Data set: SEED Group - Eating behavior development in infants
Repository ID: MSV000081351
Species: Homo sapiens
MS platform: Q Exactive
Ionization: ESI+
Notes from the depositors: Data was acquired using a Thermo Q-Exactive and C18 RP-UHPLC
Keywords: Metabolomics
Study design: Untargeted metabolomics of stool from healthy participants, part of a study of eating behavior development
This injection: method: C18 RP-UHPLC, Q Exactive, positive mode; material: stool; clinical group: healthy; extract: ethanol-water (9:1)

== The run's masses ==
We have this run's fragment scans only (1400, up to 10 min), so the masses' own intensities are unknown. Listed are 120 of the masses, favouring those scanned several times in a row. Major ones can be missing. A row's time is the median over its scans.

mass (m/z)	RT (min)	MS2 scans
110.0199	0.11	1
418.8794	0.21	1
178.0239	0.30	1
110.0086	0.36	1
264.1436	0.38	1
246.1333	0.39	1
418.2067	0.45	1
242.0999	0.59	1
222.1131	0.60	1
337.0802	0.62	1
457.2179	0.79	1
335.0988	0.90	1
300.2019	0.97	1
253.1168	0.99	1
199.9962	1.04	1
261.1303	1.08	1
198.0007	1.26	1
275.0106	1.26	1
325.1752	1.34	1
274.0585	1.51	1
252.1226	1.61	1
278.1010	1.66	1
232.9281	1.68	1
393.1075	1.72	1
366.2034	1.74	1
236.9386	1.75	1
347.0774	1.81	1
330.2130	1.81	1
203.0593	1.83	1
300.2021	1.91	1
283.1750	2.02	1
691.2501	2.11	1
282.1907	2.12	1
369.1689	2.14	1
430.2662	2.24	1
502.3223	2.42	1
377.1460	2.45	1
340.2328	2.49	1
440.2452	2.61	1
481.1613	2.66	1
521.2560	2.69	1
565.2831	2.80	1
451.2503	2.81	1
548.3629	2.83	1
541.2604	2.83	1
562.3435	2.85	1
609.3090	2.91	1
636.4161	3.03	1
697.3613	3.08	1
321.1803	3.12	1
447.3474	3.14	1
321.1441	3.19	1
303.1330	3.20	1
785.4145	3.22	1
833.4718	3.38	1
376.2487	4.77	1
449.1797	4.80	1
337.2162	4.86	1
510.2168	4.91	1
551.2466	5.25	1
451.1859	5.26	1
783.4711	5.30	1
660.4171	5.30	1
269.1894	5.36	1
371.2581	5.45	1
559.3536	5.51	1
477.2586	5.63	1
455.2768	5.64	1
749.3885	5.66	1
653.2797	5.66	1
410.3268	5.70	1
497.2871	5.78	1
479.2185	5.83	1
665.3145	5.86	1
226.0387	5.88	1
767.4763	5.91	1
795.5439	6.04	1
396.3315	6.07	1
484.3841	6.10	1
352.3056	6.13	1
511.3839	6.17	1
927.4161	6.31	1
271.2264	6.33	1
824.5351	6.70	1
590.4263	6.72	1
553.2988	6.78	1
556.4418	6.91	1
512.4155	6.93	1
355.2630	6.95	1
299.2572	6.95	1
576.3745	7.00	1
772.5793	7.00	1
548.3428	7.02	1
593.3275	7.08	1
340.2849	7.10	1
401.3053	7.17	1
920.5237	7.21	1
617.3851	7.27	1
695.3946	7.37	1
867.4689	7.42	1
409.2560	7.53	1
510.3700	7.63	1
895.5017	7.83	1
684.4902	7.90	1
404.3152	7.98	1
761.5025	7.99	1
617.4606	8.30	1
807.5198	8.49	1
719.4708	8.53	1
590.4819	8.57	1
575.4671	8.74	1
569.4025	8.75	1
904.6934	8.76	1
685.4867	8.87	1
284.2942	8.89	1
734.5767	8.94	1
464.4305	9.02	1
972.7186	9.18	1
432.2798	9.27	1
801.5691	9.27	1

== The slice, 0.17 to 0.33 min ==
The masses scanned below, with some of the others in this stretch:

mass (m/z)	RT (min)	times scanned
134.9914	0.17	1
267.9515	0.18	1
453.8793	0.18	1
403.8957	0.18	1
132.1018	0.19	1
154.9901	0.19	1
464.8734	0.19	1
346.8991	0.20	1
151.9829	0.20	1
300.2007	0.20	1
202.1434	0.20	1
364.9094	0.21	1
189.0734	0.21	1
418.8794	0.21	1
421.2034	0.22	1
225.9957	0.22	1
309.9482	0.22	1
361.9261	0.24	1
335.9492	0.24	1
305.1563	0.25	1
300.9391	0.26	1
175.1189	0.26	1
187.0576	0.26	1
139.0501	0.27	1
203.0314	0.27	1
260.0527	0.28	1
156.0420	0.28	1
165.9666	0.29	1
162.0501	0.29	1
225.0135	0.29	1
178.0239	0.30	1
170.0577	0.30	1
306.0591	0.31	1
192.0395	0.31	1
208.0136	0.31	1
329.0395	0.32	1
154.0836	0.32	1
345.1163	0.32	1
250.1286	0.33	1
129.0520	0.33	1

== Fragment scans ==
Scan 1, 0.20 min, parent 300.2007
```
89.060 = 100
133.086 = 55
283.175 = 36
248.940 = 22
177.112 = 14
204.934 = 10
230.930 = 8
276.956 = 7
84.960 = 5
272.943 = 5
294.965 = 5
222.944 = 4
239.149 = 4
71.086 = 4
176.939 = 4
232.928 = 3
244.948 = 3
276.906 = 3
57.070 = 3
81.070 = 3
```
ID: Likely Hexaethylene glycol, OCCOCCOCCOCCOCCOCCO (C12H26O7, [M+NH4]+). Estimated probability 0.89. Likely class: Organooxygen compounds.
Peak assignments:
- 283.175 = C12H27O7+ (loss of NH3)
- 89.060 = C4H9O2+ from *CCOCCO
Candidates for C12H26O7 [M+NH4]+, with the chance of each:
- Hexaethylene glycol, OCCOCCOCCOCCOCCOCCO (89%)
- other (11%)

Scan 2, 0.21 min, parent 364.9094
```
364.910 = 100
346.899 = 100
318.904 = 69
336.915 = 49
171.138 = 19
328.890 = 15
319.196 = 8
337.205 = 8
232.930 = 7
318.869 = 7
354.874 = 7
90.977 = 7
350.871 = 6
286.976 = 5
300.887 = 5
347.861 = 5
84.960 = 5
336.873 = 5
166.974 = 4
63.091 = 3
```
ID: Reads as inorganic or metal-containing ion. Estimated probability 0.80.

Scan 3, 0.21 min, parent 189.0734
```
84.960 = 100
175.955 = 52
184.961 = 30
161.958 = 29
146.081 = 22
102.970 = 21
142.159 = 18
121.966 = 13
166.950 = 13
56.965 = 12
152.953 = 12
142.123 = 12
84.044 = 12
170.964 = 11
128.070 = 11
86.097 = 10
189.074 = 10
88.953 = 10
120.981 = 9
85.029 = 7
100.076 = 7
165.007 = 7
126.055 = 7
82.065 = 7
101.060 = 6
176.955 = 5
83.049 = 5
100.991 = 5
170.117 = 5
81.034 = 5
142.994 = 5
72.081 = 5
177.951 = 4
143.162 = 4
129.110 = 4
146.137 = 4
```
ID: Fragments with one fitting formula: 84.044 C4H6NO+, 82.065 C5H8N+.

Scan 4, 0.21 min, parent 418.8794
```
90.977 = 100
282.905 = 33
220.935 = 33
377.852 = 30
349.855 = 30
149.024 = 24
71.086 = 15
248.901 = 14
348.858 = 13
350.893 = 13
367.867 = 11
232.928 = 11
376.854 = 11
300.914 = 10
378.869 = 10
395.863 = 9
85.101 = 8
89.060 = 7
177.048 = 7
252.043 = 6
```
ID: Reads as inorganic or metal-containing ion. Estimated probability 0.80.

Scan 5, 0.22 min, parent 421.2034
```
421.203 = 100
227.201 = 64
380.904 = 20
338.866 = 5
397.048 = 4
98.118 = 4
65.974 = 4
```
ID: Ion C17H34NaO10+, likely [M+Na]+ of C17H34O10; structure open. Another ion of the same compound would help confirm this. Estimated probability 0.86.
Peak assignments:
- 421.203 = C17H34NaO10+ precursor
- 227.201 = C14H27O2+

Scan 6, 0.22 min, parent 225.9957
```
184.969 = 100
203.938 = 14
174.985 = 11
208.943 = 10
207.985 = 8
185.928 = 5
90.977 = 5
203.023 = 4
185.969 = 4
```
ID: Reads as inorganic or metal-containing ion. Estimated probability 0.80.

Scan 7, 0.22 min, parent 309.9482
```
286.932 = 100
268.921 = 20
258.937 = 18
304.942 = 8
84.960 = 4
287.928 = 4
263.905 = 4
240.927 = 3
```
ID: Reads as inorganic or metal-containing ion. Estimated probability 0.80.

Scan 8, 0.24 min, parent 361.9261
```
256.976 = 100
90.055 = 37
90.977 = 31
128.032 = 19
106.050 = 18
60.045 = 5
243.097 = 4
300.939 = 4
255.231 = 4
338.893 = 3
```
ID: Reads as inorganic or metal-containing ion. A better scan would help confirm this. Estimated probability 0.78.

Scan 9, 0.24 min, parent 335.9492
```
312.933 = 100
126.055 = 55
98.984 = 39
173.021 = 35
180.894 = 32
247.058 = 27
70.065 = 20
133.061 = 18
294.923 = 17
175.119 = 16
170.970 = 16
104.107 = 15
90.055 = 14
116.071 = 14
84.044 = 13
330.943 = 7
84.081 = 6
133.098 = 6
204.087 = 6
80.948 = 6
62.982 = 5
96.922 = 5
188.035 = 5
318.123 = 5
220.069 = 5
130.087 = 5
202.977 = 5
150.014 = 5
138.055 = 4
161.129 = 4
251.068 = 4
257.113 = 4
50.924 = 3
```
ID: Reads as inorganic or metal-containing ion. A better scan would help confirm this. Estimated probability 0.78.

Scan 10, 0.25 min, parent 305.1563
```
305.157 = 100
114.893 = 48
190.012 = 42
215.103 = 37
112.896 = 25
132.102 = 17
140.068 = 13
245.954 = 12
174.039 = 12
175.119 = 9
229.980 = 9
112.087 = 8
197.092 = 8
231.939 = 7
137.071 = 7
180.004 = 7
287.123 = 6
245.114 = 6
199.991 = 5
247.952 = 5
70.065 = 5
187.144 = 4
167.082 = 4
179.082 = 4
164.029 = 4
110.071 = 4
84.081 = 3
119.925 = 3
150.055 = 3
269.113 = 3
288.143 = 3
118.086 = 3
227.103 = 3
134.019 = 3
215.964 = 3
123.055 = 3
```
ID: Appears at about the same time as scan 1, and the two masses fit one molecule, C12H26O7, as [M+NH4]+ there and [M+Na]+ here. So this ion is probably C12H26NaO7+.

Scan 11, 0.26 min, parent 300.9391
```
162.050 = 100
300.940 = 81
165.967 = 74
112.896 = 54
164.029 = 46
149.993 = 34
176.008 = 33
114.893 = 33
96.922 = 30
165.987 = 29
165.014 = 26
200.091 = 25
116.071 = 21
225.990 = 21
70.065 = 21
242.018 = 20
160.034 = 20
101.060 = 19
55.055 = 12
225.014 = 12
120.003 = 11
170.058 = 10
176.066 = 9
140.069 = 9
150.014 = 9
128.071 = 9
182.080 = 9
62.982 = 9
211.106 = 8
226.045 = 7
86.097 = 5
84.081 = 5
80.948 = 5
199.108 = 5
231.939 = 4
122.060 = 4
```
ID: Reads as inorganic or metal-containing ion. A better scan would help confirm this. Estimated probability 0.78.

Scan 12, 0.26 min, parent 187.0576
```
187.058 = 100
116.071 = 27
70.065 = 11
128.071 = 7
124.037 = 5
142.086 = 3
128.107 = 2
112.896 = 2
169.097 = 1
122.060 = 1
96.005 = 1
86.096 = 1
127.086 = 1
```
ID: Not annotated.

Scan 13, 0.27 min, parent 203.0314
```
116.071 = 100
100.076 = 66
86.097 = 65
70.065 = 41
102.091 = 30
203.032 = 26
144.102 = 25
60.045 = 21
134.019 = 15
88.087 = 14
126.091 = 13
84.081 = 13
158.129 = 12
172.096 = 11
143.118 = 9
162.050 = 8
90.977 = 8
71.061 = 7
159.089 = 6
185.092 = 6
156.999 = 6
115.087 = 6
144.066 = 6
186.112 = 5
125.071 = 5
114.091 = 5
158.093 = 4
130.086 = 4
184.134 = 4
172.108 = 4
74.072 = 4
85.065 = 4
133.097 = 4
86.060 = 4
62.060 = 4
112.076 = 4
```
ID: Fragments with one fitting formula: 71.061 C3H7N2+, 70.065 C4H8N+, 60.045 C2H6NO+.

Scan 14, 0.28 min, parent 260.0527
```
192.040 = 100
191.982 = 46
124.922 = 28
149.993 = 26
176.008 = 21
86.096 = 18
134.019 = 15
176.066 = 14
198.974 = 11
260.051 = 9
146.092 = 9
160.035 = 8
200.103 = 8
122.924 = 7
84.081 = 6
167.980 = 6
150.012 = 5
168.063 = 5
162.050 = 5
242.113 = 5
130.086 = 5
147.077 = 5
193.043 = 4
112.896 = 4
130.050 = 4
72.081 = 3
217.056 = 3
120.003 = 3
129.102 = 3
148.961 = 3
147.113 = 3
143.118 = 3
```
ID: Ion formula probably C8H15KNO6+. Another ion of the same compound would help confirm this.

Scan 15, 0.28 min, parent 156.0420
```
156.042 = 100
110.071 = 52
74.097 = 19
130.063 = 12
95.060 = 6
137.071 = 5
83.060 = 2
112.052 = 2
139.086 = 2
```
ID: Unknown.

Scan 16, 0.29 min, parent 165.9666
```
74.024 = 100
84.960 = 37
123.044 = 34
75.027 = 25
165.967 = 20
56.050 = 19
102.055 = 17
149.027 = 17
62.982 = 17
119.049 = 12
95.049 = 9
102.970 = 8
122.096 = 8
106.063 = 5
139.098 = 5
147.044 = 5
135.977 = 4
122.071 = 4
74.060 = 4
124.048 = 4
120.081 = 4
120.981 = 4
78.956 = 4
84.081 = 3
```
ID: Not annotated.

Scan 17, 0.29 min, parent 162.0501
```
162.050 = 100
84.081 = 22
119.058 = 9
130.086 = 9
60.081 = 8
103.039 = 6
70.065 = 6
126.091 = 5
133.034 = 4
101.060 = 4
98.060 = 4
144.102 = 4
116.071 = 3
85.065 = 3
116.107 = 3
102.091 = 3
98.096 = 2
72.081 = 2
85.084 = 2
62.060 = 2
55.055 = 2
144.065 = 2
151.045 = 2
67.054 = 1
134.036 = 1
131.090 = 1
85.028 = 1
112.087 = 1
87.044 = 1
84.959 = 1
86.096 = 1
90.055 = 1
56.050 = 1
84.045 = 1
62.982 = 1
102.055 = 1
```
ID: Fragments with one fitting formula: 62.060 C2H8NO+.

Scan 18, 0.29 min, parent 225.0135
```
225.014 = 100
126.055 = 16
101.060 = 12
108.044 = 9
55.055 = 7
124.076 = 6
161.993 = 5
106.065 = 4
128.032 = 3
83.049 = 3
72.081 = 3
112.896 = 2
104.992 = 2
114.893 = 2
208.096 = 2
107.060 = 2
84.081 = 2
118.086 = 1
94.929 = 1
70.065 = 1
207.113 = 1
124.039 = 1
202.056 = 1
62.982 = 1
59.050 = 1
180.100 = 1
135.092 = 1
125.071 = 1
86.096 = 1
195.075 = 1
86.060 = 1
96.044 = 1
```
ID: Ion formula probably C4H11NaO7P+. A better scan would help confirm this.

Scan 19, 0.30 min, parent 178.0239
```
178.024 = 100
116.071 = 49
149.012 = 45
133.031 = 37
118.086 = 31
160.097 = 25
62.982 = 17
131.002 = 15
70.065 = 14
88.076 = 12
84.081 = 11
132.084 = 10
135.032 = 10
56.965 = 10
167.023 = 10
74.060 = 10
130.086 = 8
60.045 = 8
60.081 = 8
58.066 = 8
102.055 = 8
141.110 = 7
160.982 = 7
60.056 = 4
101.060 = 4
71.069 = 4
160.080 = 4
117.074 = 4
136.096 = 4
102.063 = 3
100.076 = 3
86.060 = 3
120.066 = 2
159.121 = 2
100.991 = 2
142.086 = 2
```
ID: Unassigned.

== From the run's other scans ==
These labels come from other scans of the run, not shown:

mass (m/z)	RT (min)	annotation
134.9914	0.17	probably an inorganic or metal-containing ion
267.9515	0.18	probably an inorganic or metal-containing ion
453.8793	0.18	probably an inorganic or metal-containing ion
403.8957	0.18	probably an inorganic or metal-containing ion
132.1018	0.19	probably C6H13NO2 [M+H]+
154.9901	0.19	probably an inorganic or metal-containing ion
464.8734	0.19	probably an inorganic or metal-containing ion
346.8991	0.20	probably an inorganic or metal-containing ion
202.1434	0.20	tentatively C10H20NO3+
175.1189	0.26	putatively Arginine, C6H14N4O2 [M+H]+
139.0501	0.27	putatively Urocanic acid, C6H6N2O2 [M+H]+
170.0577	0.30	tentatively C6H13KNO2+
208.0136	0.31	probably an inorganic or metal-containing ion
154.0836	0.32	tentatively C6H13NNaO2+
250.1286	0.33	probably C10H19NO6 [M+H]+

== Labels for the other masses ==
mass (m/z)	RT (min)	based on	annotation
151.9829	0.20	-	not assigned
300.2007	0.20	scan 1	likely Hexaethylene glycol, C12H26O7 [M+NH4]+, usually a lab contaminant
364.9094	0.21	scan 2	probably an inorganic or metal-containing ion
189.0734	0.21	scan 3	not assigned
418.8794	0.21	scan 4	probably an inorganic or metal-containing ion
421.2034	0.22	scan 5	probably C17H34O10 [M+Na]+
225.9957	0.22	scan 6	probably an inorganic or metal-containing ion
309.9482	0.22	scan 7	probably an inorganic or metal-containing ion
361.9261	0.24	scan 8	probably an inorganic or metal-containing ion
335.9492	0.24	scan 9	probably an inorganic or metal-containing ion
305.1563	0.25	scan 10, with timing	probably [M+Na]+ of the molecule that gives 300.2007 (likely Hexaethylene glycol), usually a lab contaminant
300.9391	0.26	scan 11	probably an inorganic or metal-containing ion
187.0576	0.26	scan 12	not assigned
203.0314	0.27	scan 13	not assigned
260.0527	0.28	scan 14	tentatively C8H15KNO6+
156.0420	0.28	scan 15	not assigned
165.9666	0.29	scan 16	not assigned
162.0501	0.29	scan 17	not assigned
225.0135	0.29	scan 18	tentatively C4H11NaO7P+
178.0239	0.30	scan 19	not assigned
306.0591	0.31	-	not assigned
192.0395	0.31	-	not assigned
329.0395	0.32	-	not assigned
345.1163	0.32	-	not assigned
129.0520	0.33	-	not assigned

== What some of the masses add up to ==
- At 0.20 min, 2 masses probably come from one molecule, likely Hexaethylene glycol (C12H26O7), usually a lab contaminant: 300.2007 [M+NH4]+ and 305.1563 [M+Na]+.